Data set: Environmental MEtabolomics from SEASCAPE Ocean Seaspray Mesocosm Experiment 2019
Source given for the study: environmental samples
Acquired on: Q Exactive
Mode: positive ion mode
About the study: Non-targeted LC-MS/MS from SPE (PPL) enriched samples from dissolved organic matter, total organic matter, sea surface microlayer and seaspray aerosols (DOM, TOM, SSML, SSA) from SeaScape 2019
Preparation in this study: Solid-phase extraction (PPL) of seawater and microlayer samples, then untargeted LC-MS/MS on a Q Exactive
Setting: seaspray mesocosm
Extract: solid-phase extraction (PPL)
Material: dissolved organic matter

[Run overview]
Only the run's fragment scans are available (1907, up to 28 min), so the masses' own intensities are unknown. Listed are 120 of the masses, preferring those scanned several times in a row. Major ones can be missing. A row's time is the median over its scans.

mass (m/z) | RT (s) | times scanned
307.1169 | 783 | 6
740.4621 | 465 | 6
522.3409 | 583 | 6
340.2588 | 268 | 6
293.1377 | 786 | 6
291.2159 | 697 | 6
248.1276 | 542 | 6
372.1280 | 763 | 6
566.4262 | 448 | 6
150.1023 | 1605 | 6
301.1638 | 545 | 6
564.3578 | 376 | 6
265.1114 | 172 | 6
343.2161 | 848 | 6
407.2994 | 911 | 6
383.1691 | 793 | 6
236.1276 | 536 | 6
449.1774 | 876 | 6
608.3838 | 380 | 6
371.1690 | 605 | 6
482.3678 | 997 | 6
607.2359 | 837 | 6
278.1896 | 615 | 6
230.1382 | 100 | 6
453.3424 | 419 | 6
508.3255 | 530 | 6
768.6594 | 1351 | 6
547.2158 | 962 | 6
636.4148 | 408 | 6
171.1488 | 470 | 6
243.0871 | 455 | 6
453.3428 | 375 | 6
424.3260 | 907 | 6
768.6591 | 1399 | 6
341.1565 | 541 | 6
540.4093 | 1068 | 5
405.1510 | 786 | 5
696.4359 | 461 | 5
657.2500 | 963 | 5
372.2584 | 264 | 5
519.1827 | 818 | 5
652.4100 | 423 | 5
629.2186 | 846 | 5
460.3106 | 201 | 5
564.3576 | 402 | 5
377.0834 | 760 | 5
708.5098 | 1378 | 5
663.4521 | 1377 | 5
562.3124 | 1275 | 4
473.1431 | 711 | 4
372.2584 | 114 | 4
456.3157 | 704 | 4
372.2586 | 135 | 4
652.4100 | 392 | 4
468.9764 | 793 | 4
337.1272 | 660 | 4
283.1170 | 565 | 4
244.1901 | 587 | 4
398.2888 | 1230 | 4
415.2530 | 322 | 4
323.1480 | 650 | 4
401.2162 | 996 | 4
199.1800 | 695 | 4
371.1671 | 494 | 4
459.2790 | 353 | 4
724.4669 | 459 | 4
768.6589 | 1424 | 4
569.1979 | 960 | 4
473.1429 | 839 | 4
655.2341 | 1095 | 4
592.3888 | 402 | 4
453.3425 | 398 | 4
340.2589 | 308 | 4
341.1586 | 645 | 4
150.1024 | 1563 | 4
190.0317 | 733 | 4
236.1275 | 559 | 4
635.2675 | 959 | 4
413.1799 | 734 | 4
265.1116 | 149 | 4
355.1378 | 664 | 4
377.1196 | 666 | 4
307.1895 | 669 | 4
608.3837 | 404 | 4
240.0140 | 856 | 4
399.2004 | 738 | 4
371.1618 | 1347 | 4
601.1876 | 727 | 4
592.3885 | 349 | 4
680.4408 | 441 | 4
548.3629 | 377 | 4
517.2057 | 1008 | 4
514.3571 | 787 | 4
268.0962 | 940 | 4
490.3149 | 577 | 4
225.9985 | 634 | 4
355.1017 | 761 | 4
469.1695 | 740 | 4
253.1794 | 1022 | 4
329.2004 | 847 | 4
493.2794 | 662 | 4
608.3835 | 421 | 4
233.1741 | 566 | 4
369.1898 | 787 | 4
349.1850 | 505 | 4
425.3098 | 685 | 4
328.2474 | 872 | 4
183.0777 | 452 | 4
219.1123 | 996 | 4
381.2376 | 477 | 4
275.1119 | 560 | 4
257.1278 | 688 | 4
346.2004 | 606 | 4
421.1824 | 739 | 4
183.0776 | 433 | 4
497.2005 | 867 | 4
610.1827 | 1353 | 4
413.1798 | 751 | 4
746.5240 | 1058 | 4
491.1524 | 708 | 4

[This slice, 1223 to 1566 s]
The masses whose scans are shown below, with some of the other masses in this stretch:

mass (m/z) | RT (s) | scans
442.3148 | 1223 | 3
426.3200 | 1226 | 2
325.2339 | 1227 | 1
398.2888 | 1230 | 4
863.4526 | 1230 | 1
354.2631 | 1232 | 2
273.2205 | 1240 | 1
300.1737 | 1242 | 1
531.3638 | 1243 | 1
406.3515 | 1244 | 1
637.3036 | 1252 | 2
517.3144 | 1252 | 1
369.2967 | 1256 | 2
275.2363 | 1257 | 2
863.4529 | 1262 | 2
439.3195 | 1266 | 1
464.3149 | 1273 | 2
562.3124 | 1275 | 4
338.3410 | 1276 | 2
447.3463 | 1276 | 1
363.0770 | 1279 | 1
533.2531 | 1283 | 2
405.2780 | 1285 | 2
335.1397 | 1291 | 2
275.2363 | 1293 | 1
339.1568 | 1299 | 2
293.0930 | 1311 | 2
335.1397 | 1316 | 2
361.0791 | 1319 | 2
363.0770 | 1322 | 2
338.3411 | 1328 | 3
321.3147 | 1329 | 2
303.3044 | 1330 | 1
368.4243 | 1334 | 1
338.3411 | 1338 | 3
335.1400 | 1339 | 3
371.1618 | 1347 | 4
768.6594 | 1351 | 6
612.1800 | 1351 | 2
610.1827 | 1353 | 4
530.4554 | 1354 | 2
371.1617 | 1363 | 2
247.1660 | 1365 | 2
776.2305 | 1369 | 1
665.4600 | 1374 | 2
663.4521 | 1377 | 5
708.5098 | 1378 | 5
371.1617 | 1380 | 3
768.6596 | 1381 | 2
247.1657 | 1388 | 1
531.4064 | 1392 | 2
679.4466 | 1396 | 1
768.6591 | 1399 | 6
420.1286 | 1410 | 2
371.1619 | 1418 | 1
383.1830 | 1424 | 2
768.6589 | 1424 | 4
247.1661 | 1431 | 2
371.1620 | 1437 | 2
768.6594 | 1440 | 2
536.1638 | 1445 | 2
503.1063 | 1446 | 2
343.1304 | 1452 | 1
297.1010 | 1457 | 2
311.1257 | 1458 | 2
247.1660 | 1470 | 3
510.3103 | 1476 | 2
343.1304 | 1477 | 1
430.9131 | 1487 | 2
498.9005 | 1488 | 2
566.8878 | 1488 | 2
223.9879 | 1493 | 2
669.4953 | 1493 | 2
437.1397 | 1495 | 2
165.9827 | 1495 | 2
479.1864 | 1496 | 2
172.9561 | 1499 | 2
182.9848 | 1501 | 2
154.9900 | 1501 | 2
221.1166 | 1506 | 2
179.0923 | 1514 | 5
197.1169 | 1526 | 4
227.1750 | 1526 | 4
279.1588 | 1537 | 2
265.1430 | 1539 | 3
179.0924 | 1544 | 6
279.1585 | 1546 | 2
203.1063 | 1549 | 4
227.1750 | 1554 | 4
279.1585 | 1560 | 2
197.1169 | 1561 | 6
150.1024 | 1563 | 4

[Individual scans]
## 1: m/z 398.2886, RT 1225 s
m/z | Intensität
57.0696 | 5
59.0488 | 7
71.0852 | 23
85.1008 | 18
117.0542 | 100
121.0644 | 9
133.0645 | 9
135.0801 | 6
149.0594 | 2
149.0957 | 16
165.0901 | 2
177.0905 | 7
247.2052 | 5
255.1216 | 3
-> Ion C22H40NO5+, likely [M+NH4]+ of C22H36O5; structure open.
Peak formulas, by exact mass: 57.0696: C4H9+ | 59.0488: C3H7O+ | 71.0852: C5H11+ | 85.1008: C6H13+ | 117.0542: C5H9O3+ | 121.0644: C8H9O+ | 133.0645: C9H9O+ | 135.0801: C9H11O+ | 149.0957: C10H13O+ | 177.0905: C11H13O2+ | 247.2052: C17H27O+ loss of C5H13NO4

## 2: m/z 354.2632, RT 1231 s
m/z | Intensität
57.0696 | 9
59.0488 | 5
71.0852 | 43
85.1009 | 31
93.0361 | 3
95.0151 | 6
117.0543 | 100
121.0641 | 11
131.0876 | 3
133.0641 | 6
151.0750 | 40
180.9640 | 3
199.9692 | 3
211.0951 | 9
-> Ion C20H36NO4+, likely [M+NH4]+ of C20H32O4; structure open.
Peak formulas, by exact mass: 57.0696: C4H9+ | 59.0488: C3H7O+ | 71.0852: C5H11+ | 85.1009: C6H13+ | 117.0543: C5H9O3+ | 121.0641: C8H9O+ | 133.0641: C9H9O+ | 151.0750: C9H11O2+ | 211.0951: C11H15O4+ loss of C9H21N

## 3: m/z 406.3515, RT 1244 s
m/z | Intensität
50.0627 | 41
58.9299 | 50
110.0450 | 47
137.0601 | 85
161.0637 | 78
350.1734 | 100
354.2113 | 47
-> Ion formula probably C22H48NO5+. Another ion of the same compound would help confirm this.

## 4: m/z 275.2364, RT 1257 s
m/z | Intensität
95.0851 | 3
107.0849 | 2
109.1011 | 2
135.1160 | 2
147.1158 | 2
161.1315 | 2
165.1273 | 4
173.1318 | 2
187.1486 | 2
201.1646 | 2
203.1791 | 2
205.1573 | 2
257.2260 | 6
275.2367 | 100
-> Composition C19H31O+; not identified further.
Peak formulas, by exact mass: 95.0851: C7H11+ loss of C12H20O | 107.0849: C8H11+ loss of C11H20O | 109.1011: C8H13+ loss of C11H18O | 135.1160: C10H15+ loss of C9H16O | 147.1158: C11H15+ loss of C8H16O | 161.1315: C12H17+ loss of C7H14O | 165.1273: C11H17O+ loss of C8H14 | 173.1318: C13H17+ loss of C6H14O | 203.1791: C15H23+ loss of C4H8O | 205.1573: C14H21O+ loss of C5H10 | 257.2260: C19H29+ loss of H2O | 275.2367: precursor

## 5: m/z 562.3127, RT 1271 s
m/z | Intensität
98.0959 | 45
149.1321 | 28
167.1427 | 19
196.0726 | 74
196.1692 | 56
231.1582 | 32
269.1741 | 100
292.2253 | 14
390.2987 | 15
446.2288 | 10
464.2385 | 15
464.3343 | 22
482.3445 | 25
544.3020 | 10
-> Best formula C27H48NO9P as [M+H]+; not identified further.
Peak formulas, by exact mass: 98.0959: C6H12N+ | 149.1321: C11H17+ | 167.1427: C11H19O+ | 196.0726: C6H15NO4P+ | 196.1692: C12H22NO+ | 231.1582: C12H23O4+ | 269.1741: C15H25O4+ | 292.2253: C18H30NO2+ | 390.2987: C24H40NO3+ loss of C3H9O6P | 446.2288: C21H37NO7P+ loss of C6H12O2 | 464.2385: C21H39NO8P+ loss of C6H10O | 464.3343: C27H46NO5+ loss of H3PO4 | 544.3020: C27H47NO8P+ loss of H2O

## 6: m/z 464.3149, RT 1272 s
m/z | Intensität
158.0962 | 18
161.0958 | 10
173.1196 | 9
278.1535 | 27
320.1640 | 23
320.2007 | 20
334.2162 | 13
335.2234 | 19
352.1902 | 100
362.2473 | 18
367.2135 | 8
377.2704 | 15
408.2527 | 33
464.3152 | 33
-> Composition C30H42NO3+; not identified further.
Peak formulas, by exact mass: 158.0962: C11H12N+ | 161.0958: C11H13O+ | 278.1535: C19H20NO+ loss of C11H22O2 | 320.1640: C21H22NO2+ loss of C9H20O | 320.2007: C22H26NO+ loss of C8H16O2 | 334.2162: C23H28NO+ loss of C7H14O2 | 335.2234: C23H29NO+• | 352.1902: C22H26NO3+ loss of C8H16 | 362.2473: C25H32NO+ loss of C5H10O2 | 377.2704: C26H35NO+• | 408.2527: C26H34NO3+ loss of C4H8 | 464.3152: precursor

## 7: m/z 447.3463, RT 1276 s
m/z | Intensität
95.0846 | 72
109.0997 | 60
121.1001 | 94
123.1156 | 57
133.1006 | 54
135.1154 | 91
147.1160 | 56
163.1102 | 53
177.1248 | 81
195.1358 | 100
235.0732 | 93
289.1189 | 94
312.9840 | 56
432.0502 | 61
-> Composition C28H47O4+; not identified further.

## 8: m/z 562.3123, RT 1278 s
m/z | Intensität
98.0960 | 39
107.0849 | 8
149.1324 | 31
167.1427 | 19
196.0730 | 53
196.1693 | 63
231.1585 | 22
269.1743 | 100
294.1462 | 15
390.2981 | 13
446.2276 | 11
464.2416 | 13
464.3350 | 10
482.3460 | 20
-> C27H49NO9P+ fits the precursor's mass; [M+H]+ of C27H48NO9P. Structure not assigned.
Peak formulas, by exact mass: 98.0960: C6H12N+ | 107.0849: C8H11+ | 149.1324: C11H17+ | 167.1427: C11H19O+ | 196.0730: C6H15NO4P+ | 196.1693: C12H22NO+ | 231.1585: C12H23O4+ | 269.1743: C15H25O4+ | 294.1462: C12H25NO5P+ | 390.2981: C24H40NO3+ loss of C3H9O6P | 446.2276: C21H37NO7P+ loss of C6H12O2 | 464.3350: C27H46NO5+ loss of H3PO4 | 482.3460: C27H48NO6+ loss of HPO3

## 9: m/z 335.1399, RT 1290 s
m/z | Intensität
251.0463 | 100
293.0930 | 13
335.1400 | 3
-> Ion C18H24O4P+, likely [M+H]+ of C18H23O4P; structure open.
Peak formulas, by exact mass: 251.0463: C12H12O4P+ loss of C6H12 | 293.0930: C15H18O4P+ loss of C3H6 | 335.1400: precursor
Candidates for C18H23O4P [M+H]+, with the chance of each: 0.06 bis(2-propan-2-ylphenyl) hydrogen phosphate, CC(C)c1ccccc1OP(=O)(O)Oc1ccccc1C(C)C | 0.06 bis(4-propan-2-ylphenyl) hydrogen phosphate, CC(C)c1ccc(OP(=O)(O)Oc2ccc(C(C)C)cc2)cc1 | 0.06 bis(3-propan-2-ylphenyl) hydrogen phosphate, CC(C)c1cccc(OP(=O)(O)Oc2cccc(C(C)C)c2)c1 | 0.82 none of these

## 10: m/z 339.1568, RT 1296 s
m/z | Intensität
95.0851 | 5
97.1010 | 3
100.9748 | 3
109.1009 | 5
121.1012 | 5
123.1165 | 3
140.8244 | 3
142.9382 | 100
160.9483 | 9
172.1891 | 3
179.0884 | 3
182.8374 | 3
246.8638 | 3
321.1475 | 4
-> Small ions: 121.1012 C9H13+, 95.0851 C7H11+.

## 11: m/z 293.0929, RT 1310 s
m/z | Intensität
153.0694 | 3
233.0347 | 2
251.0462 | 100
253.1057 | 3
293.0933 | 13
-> Ion C15H18O4P+, likely [M+H]+ of C15H17O4P; structure open.
Peak formulas, by exact mass: 251.0462: C12H12O4P+ loss of C3H6 | 293.0933: precursor
Candidates for C15H17O4P [M+H]+, with the chance of each: 0.22 Isopropyl diphenyl phosphate, CC(C)OP(=O)(Oc1ccccc1)Oc1ccccc1 | 0.78 none of these

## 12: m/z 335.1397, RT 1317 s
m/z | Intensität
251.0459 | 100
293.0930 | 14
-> Ion C18H24O4P+, likely [M+H]+ of C18H23O4P; structure open. Class: Organic phosphoric acids and derivatives.
Peak formulas, by exact mass: 251.0459: C12H12O4P+ loss of C6H12 | 293.0930: C15H18O4P+ loss of C3H6
Candidates for C18H23O4P [M+H]+, with the chance of each: 0.06 bis(2-propan-2-ylphenyl) hydrogen phosphate, CC(C)c1ccccc1OP(=O)(O)Oc1ccccc1C(C)C | 0.06 bis(4-propan-2-ylphenyl) hydrogen phosphate, CC(C)c1ccc(OP(=O)(O)Oc2ccc(C(C)C)cc2)cc1 | 0.06 bis(3-propan-2-ylphenyl) hydrogen phosphate, CC(C)c1cccc(OP(=O)(O)Oc2cccc(C(C)C)c2)c1 | 0.82 none of these

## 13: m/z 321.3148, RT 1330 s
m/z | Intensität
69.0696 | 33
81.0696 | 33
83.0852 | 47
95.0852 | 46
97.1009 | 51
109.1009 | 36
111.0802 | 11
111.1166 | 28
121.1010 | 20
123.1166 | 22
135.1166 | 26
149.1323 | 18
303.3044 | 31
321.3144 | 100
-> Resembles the [M+H-H2O]+ spectrum of FA 18:1 (m/z 265.2526); the precursor differs by +C4H8. (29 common, 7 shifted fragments) Ion formula C22H41O+. Probably C4H8 more (longer chain); the site is not known.
Peak formulas, by exact mass: 69.0696: C5H9+ | 81.0696: C6H9+ | 83.0852: C6H11+ | 95.0852: C7H11+ | 97.1009: C7H13+ | 109.1009: C8H13+ | 111.0802: C7H11O+ | 111.1166: C8H15+ | 121.1010: C9H13+ | 123.1166: C9H15+ loss of C13H26O | 135.1166: C10H15+ loss of C12H26O | 149.1323: C11H17+ loss of C11H24O | 303.3044: C22H39+ loss of H2O | 321.3144: precursor

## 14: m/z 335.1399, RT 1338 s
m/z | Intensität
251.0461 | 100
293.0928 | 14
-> Ion C18H24O4P+, likely [M+H]+ of C18H23O4P; structure open. Class: Organic phosphoric acids and derivatives.
Peak formulas, by exact mass: 251.0461: C12H12O4P+ loss of C6H12 | 293.0928: C15H18O4P+ loss of C3H6
Candidates for C18H23O4P [M+H]+, with the chance of each: 0.06 bis(2-propan-2-ylphenyl) hydrogen phosphate, CC(C)c1ccccc1OP(=O)(O)Oc1ccccc1C(C)C | 0.06 bis(4-propan-2-ylphenyl) hydrogen phosphate, CC(C)c1ccc(OP(=O)(O)Oc2ccc(C(C)C)cc2)cc1 | 0.06 bis(3-propan-2-ylphenyl) hydrogen phosphate, CC(C)c1cccc(OP(=O)(O)Oc2cccc(C(C)C)c2)c1 | 0.82 none of these

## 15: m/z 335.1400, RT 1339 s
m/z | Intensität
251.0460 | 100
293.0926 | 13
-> Ion C18H24O4P+, likely [M+H]+ of C18H23O4P; structure open.
Peak formulas, by exact mass: 251.0460: C12H12O4P+ loss of C6H12 | 293.0926: C15H18O4P+ loss of C3H6
Candidates for C18H23O4P [M+H]+, with the chance of each: 0.06 bis(2-propan-2-ylphenyl) hydrogen phosphate, CC(C)c1ccccc1OP(=O)(O)Oc1ccccc1C(C)C | 0.06 bis(4-propan-2-ylphenyl) hydrogen phosphate, CC(C)c1ccc(OP(=O)(O)Oc2ccc(C(C)C)cc2)cc1 | 0.06 bis(3-propan-2-ylphenyl) hydrogen phosphate, CC(C)c1cccc(OP(=O)(O)Oc2cccc(C(C)C)c2)c1 | 0.82 none of these

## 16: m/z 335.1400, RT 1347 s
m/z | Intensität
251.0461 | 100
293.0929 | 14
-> Ion C18H24O4P+, likely [M+H]+ of C18H23O4P; structure open.
Peak formulas, by exact mass: 251.0461: C12H12O4P+ loss of C6H12 | 293.0929: C15H18O4P+ loss of C3H6
Candidates for C18H23O4P [M+H]+, with the chance of each: 0.06 bis(2-propan-2-ylphenyl) hydrogen phosphate, CC(C)c1ccccc1OP(=O)(O)Oc1ccccc1C(C)C | 0.06 bis(4-propan-2-ylphenyl) hydrogen phosphate, CC(C)c1ccc(OP(=O)(O)Oc2ccc(C(C)C)cc2)cc1 | 0.06 bis(3-propan-2-ylphenyl) hydrogen phosphate, CC(C)c1cccc(OP(=O)(O)Oc2cccc(C(C)C)c2)c1 | 0.82 none of these

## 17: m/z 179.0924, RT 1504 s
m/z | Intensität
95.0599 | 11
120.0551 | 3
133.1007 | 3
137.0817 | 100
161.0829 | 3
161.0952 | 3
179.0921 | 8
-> Composition C8H11N4O+; not identified further.
Peak formulas, by exact mass: 95.0599: C5H7N2+ loss of C3H4N2O | 137.0817: C6H9N4+ loss of C2H2O | 179.0921: precursor

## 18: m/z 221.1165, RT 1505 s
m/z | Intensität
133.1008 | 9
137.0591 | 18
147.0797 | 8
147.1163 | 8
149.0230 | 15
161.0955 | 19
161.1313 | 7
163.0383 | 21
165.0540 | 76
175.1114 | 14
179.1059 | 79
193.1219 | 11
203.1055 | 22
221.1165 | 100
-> Composition C13H17O3+; not identified further.
Peak formulas, by exact mass: 133.1008: C10H13+ loss of C3H4O3 | 137.0591: C8H9O2+ loss of C5H8O | 147.0797: C10H11O+ loss of C3H6O2 | 147.1163: C11H15+ loss of C2H2O3 | 149.0230: C8H5O3+ loss of C5H12 | 161.0955: C11H13O+ loss of C2H4O2 | 163.0383: C9H7O3+ loss of C4H10 | 165.0540: C9H9O3+ loss of C4H8 | 175.1114: C12H15O+ loss of CH2O2 | 179.1059: C11H15O2+ loss of C2H2O | 193.1219: C12H17O2+ loss of CO | 203.1055: C13H15O2+ loss of H2O | 221.1165: precursor

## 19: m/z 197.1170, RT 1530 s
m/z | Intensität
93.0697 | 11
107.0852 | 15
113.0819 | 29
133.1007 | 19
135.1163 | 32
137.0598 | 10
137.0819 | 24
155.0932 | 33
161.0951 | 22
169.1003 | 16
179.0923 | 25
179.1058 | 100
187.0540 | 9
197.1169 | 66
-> Tentatively Loliolide, CC1(C)CC(O)CC2(C)OC(=O)C=C12 (C11H16O3, [M+H]+).
Peak formulas, by exact mass: 93.0697: C7H9+ loss of C4H8O3 | 107.0852: C8H11+ loss of C3H6O3 | 133.1007: C10H13+ loss of CH2O2 + H2O | 135.1163: C10H15+ loss of CH2O3 | 137.0598: C8H9O2+ loss of C3H8O | 161.0951: C11H13O+ loss of 2 H2O | 179.1058: C11H15O2+ loss of H2O | 197.1169: precursor
Candidates for C11H16O3 [M+H]+, with the chance of each: 0.59 Loliolide, CC1(C)CC(O)CC2(C)OC(=O)C=C12 | 0.41 none of these

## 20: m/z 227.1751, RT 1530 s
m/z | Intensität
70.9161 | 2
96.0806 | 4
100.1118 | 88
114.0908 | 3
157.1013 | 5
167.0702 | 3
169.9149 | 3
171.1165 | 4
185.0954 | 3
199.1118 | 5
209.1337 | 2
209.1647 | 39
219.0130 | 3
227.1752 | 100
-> Ion C12H23N2O2+, likely [M+H]+ of C12H22N2O2; structure open.
Peak formulas, by exact mass: 96.0806: C6H10N+ loss of C6H13NO2 | 100.1118: C6H14N+ loss of C6H9NO2 | 209.1647: C12H21N2O+ loss of H2O | 227.1752: precursor
Candidates for C12H22N2O2 [M+H]+, with the chance of each: 0.37 1,8-diazacyclotetradecane-2,7-dione, O=C1CCCCC(=O)NCCCCCCN1 | 0.63 none of these

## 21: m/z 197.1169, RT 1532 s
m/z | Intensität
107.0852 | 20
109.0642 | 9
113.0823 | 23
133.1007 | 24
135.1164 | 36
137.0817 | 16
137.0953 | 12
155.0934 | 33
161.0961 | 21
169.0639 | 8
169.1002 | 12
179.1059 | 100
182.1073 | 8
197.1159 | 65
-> Tentatively Loliolide, CC1(C)CC(O)CC2(C)OC(=O)C=C12 (C11H16O3, [M+H]+).
Peak formulas, by exact mass: 107.0852: C8H11+ loss of C3H6O3 | 109.0642: C7H9O+ loss of C4H8O2 | 133.1007: C10H13+ loss of CH2O2 + H2O | 135.1164: C10H15+ loss of CH2O3 | 137.0953: C9H13O+ loss of C2H4O2 | 161.0961: C11H13O+ loss of 2 H2O | 179.1059: C11H15O2+ loss of H2O | 197.1159: precursor
Candidates for C11H16O3 [M+H]+, with the chance of each: 0.60 Loliolide, CC1(C)CC(O)CC2(C)OC(=O)C=C12 | 0.40 none of these

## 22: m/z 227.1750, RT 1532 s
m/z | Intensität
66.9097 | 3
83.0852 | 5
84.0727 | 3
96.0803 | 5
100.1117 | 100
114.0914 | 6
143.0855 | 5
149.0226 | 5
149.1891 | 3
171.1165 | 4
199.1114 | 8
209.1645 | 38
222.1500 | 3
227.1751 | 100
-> Ion C12H23N2O2+, likely [M+H]+ of C12H22N2O2; structure open.
Peak formulas, by exact mass: 83.0852: C6H11+ loss of C6H12N2O2 | 96.0803: C6H10N+ loss of C6H13NO2 | 100.1117: C6H14N+ loss of C6H9NO2 | 114.0914: C6H12NO+ loss of C6H11NO | 209.1645: C12H21N2O+ loss of H2O | 227.1751: precursor
Candidates for C12H22N2O2 [M+H]+, with the chance of each: 0.37 1,8-diazacyclotetradecane-2,7-dione, O=C1CCCCC(=O)NCCCCCCN1 | 0.63 none of these

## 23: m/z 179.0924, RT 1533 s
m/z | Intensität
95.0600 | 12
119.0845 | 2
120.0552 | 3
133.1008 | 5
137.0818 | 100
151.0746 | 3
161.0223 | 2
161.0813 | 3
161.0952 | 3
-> Ion C8H11N4O+, likely [M+H]+ of C8H10N4O; structure open.
Peak formulas, by exact mass: 95.0600: C5H7N2+ loss of C3H4N2O | 137.0818: C6H9N4+ loss of C2H2O

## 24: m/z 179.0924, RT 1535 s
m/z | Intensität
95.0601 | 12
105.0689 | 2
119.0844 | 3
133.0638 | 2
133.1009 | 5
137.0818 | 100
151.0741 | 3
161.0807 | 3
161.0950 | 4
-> Ion C8H11N4O+, likely [M+H]+ of C8H10N4O; structure open.
Peak formulas, by exact mass: 95.0601: C5H7N2+ loss of C3H4N2O | 137.0818: C6H9N4+ loss of C2H2O

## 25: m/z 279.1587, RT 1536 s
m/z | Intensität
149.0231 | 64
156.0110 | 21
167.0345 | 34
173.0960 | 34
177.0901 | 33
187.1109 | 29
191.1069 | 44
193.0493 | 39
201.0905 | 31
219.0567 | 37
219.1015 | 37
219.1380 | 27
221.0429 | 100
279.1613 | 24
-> Ion formula probably C16H23O4+.
Peak formulas, by exact mass: 149.0231: C8H5O3+ loss of C8H18O | 173.0960: C12H13O+ loss of C4H10O3 | 177.0901: C11H13O2+ loss of C5H10O2 | 187.1109: C13H15O+ loss of C3H8O3 | 191.1069: C12H15O2+ loss of C4H8O2 | 193.0493: C10H9O4+ loss of C6H14 | 201.0905: C13H13O2+ | 219.1015: C13H15O3+ loss of C3H8O | 219.1380: C14H19O2+ loss of C2H4O2 | 279.1613: precursor

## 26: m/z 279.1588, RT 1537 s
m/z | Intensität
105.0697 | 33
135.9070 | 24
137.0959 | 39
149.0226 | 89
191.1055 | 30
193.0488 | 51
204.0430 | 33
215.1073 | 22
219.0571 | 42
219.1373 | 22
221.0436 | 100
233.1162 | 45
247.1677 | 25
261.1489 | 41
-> Composition C16H23O4+; not identified further.

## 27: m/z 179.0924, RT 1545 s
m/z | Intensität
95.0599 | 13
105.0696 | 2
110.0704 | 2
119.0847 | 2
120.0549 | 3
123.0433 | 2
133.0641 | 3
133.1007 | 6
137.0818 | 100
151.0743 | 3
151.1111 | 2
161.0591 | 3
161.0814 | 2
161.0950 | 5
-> Ion C8H11N4O+, likely [M+H]+ of C8H10N4O; structure open.
Peak formulas, by exact mass: 95.0599: C5H7N2+ loss of C3H4N2O | 137.0818: C6H9N4+ loss of C2H2O

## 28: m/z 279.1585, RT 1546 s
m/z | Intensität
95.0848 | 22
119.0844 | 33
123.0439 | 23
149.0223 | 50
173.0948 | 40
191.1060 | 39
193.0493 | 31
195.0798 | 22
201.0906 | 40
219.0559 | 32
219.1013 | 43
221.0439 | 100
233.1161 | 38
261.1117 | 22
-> Composition C16H23O4+; not identified further.
Peak formulas, by exact mass: 95.0848: C7H11+ loss of C9H12O4 | 119.0844: C9H11+ loss of C7H12O4 | 123.0439: C7H7O2+ loss of C9H16O2 | 149.0223: C8H5O3+ loss of C8H18O | 173.0948: C12H13O+ loss of C4H10O3 | 191.1060: C12H15O2+ loss of C4H8O2 | 193.0493: C10H9O4+ loss of C6H14 | 195.0798: C14H11O+ | 201.0906: C13H13O2+ | 219.1013: C13H15O3+ loss of C3H8O | 233.1161: C14H17O3+ loss of C2H6O

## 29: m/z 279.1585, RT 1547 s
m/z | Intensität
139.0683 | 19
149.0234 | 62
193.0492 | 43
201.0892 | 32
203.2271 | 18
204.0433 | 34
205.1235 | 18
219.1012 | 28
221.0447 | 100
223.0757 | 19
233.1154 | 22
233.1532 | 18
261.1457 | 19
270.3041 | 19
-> Ion C16H23O4+, likely [M+H]+ of C16H22O4; structure open.

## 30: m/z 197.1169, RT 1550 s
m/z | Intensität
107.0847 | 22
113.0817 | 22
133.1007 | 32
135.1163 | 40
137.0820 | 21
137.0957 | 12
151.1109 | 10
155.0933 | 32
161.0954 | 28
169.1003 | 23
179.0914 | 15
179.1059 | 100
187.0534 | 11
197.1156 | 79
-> Likely Loliolide, CC1(C)CC(O)CC2(C)OC(=O)C=C12 (C11H16O3, [M+H]+). A better scan would help confirm this.
Peak formulas, by exact mass: 107.0847: C8H11+ loss of C3H6O3 | 133.1007: C10H13+ loss of CH2O2 + H2O | 135.1163: C10H15+ loss of CH2O3 | 137.0957: C9H13O+ loss of C2H4O2 | 151.1109: C10H15O+ loss of CH2O2 | 161.0954: C11H13O+ loss of 2 H2O | 179.1059: C11H15O2+ loss of H2O | 197.1156: precursor
Candidates for C11H16O3 [M+H]+, with the chance of each: 0.83 Loliolide, CC1(C)CC(O)CC2(C)OC(=O)C=C12 | 0.17 none of these

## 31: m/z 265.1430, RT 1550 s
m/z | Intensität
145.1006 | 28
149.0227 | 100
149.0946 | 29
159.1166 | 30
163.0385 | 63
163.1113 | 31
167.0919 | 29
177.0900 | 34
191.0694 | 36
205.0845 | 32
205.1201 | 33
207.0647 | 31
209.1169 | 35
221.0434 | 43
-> Ion C15H21O4+, likely [M+H]+ of C15H20O4; structure open.
Peak formulas, by exact mass: 145.1006: C11H13+ loss of C4H8O4 | 149.0227: C8H5O3+ loss of C7H16O | 149.0946: C10H13O+ loss of C5H8O3 | 159.1166: C12H15+ loss of C3H6O4 | 163.0385: C9H7O3+ loss of C6H14O | 163.1113: C11H15O+ loss of C4H6O3 | 177.0900: C11H13O2+ loss of C4H8O2 | 191.0694: C11H11O3+ loss of C4H10O | 205.0845: C12H13O3+ loss of C3H8O | 207.0647: C11H11O4+ loss of C4H10 | 209.1169: C12H17O3+ loss of C3H4O
Candidates for C15H20O4 [M+H]+, with the chance of each: 0.10 2-O-hexyl 1-O-methyl benzene-1,2-dicarboxylate, CCCCCCOC(=O)c1ccccc1C(=O)OC | 0.05 CCCCOC(=O)c1ccccc1C(=O)OCCC | 0.03 2-heptoxycarbonylbenzoic acid, CCCCCCCOC(=O)c1ccccc1C(=O)O | 0.82 none of these

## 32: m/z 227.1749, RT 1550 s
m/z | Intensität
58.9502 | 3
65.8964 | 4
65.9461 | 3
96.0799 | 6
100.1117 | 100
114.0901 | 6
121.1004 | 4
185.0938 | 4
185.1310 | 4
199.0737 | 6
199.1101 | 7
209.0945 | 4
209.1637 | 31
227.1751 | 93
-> Ion C12H23N2O2+, likely [M+H]+ of C12H22N2O2; structure open. A better scan would help confirm this.
Peak formulas, by exact mass: 96.0799: C6H10N+ loss of C6H13NO2 | 100.1117: C6H14N+ loss of C6H9NO2 | 114.0901: C6H12NO+ loss of C6H11NO | 209.1637: C12H21N2O+ loss of H2O | 227.1751: precursor

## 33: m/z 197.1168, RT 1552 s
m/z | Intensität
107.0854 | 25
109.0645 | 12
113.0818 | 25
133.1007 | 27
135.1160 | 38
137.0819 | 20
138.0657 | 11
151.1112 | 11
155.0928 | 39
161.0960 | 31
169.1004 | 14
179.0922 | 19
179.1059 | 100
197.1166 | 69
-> Tentatively Loliolide, CC1(C)CC(O)CC2(C)OC(=O)C=C12 (C11H16O3, [M+H]+).
Peak formulas, by exact mass: 107.0854: C8H11+ loss of C3H6O3 | 109.0645: C7H9O+ loss of C4H8O2 | 133.1007: C10H13+ loss of CH2O2 + H2O | 135.1160: C10H15+ loss of CH2O3 | 151.1112: C10H15O+ loss of CH2O2 | 161.0960: C11H13O+ loss of 2 H2O | 179.1059: C11H15O2+ loss of H2O | 197.1166: precursor
Candidates for C11H16O3 [M+H]+, with the chance of each: 0.58 Loliolide, CC1(C)CC(O)CC2(C)OC(=O)C=C12 | 0.42 none of these

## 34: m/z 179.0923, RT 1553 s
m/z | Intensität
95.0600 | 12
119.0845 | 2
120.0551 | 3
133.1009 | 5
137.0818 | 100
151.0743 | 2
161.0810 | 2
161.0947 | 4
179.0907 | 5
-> Ion C8H11N4O+, likely [M+H]+ of C8H10N4O; structure open.
Peak formulas, by exact mass: 95.0600: C5H7N2+ loss of C3H4N2O | 137.0818: C6H9N4+ loss of C2H2O | 179.0907: precursor

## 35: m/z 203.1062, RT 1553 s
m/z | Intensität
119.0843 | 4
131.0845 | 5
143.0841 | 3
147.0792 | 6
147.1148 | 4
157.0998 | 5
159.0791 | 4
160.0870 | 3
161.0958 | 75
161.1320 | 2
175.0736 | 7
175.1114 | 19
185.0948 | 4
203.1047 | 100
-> Composition C13H15O2+; not identified further. A better scan would help confirm this.
Peak formulas, by exact mass: 119.0843: C9H11+ loss of C4H4O2 | 131.0845: C10H11+ loss of C3H4O2 | 147.0792: C10H11O+ loss of C3H4O | 157.0998: C12H13+ loss of CH2O2 | 159.0791: C11H11O+ loss of C2H4O | 161.0958: C11H13O+ loss of C2H2O | 175.1114: C12H15O+ loss of CO | 185.0948: C13H13O+ loss of H2O | 203.1047: precursor

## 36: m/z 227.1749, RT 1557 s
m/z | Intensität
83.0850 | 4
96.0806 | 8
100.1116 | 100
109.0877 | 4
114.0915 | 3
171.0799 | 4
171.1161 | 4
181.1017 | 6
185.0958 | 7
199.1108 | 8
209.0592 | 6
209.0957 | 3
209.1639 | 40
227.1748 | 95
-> Ion C12H23N2O2+, likely [M+H]+ of C12H22N2O2; structure open. A better scan would help confirm this.
Peak formulas, by exact mass: 83.0850: C6H11+ loss of C6H12N2O2 | 96.0806: C6H10N+ loss of C6H13NO2 | 100.1116: C6H14N+ loss of C6H9NO2 | 209.1639: C12H21N2O+ loss of H2O | 227.1748: precursor

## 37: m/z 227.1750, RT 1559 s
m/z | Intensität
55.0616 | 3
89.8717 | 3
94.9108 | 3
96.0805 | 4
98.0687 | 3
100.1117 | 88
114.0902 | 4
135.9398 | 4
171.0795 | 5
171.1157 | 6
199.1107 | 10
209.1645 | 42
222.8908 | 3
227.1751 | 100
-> Ion C12H23N2O2+, likely [M+H]+ of C12H22N2O2; structure open. A better scan would help confirm this.
Peak formulas, by exact mass: 96.0805: C6H10N+ loss of C6H13NO2 | 100.1117: C6H14N+ loss of C6H9NO2 | 114.0902: C6H12NO+ loss of C6H11NO | 209.1645: C12H21N2O+ loss of H2O | 227.1751: precursor

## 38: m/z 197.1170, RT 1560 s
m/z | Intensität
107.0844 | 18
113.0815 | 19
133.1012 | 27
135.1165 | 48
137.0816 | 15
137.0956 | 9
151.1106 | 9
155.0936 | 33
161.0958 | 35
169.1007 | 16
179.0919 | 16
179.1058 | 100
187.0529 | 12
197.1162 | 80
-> Tentatively Loliolide, CC1(C)CC(O)CC2(C)OC(=O)C=C12 (C11H16O3, [M+H]+).
Peak formulas, by exact mass: 107.0844: C8H11+ loss of C3H6O3 | 133.1012: C10H13+ loss of CH2O2 + H2O | 135.1165: C10H15+ loss of CH2O3 | 137.0956: C9H13O+ loss of C2H4O2 | 151.1106: C10H15O+ loss of CH2O2 | 161.0958: C11H13O+ loss of 2 H2O | 179.1058: C11H15O2+ loss of H2O | 197.1162: precursor
Candidates for C11H16O3 [M+H]+, with the chance of each: 0.60 Loliolide, CC1(C)CC(O)CC2(C)OC(=O)C=C12 | 0.40 none of these

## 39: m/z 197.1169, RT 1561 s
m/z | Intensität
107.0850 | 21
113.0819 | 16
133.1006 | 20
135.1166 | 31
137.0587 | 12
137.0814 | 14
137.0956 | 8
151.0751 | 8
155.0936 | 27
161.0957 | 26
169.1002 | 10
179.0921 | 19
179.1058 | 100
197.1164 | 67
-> Tentatively Loliolide, CC1(C)CC(O)CC2(C)OC(=O)C=C12 (C11H16O3, [M+H]+).
Peak formulas, by exact mass: 107.0850: C8H11+ loss of C3H6O3 | 133.1006: C10H13+ loss of CH2O2 + H2O | 135.1166: C10H15+ loss of CH2O3 | 137.0587: C8H9O2+ loss of C3H8O | 137.0956: C9H13O+ loss of C2H4O2 | 151.0751: C9H11O2+ loss of C2H6O | 161.0957: C11H13O+ loss of 2 H2O | 179.1058: C11H15O2+ loss of H2O | 197.1164: precursor
Candidates for C11H16O3 [M+H]+, with the chance of each: 0.59 Loliolide, CC1(C)CC(O)CC2(C)OC(=O)C=C12 | 0.41 none of these

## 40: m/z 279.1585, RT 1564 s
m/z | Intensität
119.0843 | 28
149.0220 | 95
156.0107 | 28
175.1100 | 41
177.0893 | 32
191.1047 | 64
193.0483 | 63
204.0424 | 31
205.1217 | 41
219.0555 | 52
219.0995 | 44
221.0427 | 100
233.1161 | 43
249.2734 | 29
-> Composition C16H23O4+; not identified further. A better scan would help confirm this.

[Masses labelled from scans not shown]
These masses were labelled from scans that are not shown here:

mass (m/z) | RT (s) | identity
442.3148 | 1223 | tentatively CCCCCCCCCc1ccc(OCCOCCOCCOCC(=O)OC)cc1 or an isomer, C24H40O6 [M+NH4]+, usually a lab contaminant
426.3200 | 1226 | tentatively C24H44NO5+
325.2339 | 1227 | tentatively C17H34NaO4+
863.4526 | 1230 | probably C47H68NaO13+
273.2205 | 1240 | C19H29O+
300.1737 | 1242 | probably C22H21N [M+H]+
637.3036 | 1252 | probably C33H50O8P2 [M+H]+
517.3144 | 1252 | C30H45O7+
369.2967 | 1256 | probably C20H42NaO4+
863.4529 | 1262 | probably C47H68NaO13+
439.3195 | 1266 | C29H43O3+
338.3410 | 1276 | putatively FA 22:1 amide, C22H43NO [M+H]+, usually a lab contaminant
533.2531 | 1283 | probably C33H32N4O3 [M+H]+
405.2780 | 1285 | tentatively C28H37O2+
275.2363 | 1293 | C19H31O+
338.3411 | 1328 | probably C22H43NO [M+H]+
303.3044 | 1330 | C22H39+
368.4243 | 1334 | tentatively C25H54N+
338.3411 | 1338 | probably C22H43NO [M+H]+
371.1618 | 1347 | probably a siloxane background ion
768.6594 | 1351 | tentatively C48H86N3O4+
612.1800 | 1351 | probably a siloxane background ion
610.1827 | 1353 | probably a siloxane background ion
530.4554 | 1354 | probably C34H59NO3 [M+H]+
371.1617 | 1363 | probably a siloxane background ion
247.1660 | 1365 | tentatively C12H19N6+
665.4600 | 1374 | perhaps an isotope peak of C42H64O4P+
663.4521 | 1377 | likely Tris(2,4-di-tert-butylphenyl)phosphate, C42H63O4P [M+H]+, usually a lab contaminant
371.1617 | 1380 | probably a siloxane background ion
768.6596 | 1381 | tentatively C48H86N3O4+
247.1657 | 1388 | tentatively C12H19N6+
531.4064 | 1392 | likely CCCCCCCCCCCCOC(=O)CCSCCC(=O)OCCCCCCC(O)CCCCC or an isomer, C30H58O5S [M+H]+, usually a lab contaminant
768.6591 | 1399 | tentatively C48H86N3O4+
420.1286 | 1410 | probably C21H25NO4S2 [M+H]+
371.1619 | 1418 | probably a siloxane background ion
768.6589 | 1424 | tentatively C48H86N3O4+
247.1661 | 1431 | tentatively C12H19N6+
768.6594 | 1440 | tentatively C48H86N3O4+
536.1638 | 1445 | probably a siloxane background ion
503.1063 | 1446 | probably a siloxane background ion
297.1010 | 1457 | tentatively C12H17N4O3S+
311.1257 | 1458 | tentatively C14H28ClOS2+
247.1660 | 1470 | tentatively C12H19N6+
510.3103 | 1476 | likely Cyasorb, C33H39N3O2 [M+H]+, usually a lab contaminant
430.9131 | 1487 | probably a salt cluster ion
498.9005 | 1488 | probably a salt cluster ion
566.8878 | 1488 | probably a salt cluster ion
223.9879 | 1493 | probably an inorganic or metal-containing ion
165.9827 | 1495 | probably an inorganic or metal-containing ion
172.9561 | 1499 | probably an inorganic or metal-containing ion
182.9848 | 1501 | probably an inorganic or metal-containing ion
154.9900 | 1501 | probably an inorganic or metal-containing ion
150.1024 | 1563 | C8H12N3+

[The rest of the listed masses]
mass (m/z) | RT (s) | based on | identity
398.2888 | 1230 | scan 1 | probably C22H36O5 [M+NH4]+, in a PEG-type series, so probably a contaminant
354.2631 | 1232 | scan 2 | probably C20H32O4 [M+NH4]+, in a PEG-type series, so probably a contaminant
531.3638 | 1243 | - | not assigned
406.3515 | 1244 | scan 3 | tentatively C22H48NO5+
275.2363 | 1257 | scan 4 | C19H31O+
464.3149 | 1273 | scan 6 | C30H42NO3+
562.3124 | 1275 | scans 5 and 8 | probably C27H48NO9P [M+H]+
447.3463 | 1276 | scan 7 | probably C28H47O4+
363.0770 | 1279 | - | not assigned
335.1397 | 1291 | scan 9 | probably C18H23O4P [M+H]+
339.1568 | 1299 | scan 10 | not assigned
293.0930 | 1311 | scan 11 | probably C15H17O4P [M+H]+
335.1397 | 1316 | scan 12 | probably C18H23O4P [M+H]+
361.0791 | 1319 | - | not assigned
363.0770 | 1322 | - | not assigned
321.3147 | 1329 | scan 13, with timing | probably [M+H-NH3]+ of the molecule that gives 338.3411 (C22H43NO)
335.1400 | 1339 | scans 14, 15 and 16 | probably C18H23O4P [M+H]+
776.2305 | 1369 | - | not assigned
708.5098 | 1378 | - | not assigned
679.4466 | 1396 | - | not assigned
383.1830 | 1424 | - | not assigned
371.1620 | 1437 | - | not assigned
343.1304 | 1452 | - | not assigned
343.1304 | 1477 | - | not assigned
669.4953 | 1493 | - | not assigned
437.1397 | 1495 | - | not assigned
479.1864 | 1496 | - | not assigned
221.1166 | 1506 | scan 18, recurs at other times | C13H17O3+ (perhaps background, or a peak's tail)
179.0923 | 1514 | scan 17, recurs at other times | C8H11N4O+ (perhaps background, or a peak's tail)
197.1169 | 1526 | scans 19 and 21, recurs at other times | tentatively Loliolide, C11H16O3 [M+H]+ (perhaps background, or a peak's tail)
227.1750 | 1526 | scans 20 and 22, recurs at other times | probably C12H22N2O2 [M+H]+ (perhaps background, or a peak's tail)
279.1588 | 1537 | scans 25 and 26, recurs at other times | tentatively C16H23O4+ (perhaps background, or a peak's tail)
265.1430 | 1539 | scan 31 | probably C15H20O4 [M+H]+
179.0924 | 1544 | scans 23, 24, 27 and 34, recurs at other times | probably C8H10N4O [M+H]+ (perhaps background, or a peak's tail)
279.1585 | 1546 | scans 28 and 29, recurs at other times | probably C16H22O4 [M+H]+ (perhaps background, or a peak's tail)
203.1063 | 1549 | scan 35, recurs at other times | probably C13H15O2+ (perhaps background, or a peak's tail)
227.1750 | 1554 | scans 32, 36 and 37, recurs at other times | probably C12H22N2O2 [M+H]+ (perhaps background, or a peak's tail)
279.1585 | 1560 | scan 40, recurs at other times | probably C16H23O4+ (perhaps background, or a peak's tail)
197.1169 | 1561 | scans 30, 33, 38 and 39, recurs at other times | likely Loliolide, C11H16O3 [M+H]+ (perhaps background, or a peak's tail)

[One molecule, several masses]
- At 1328 s, 2 masses probably come from one molecule, C22H43NO: 338.3411 [M+H]+ and 321.3147 [M+H-NH3]+.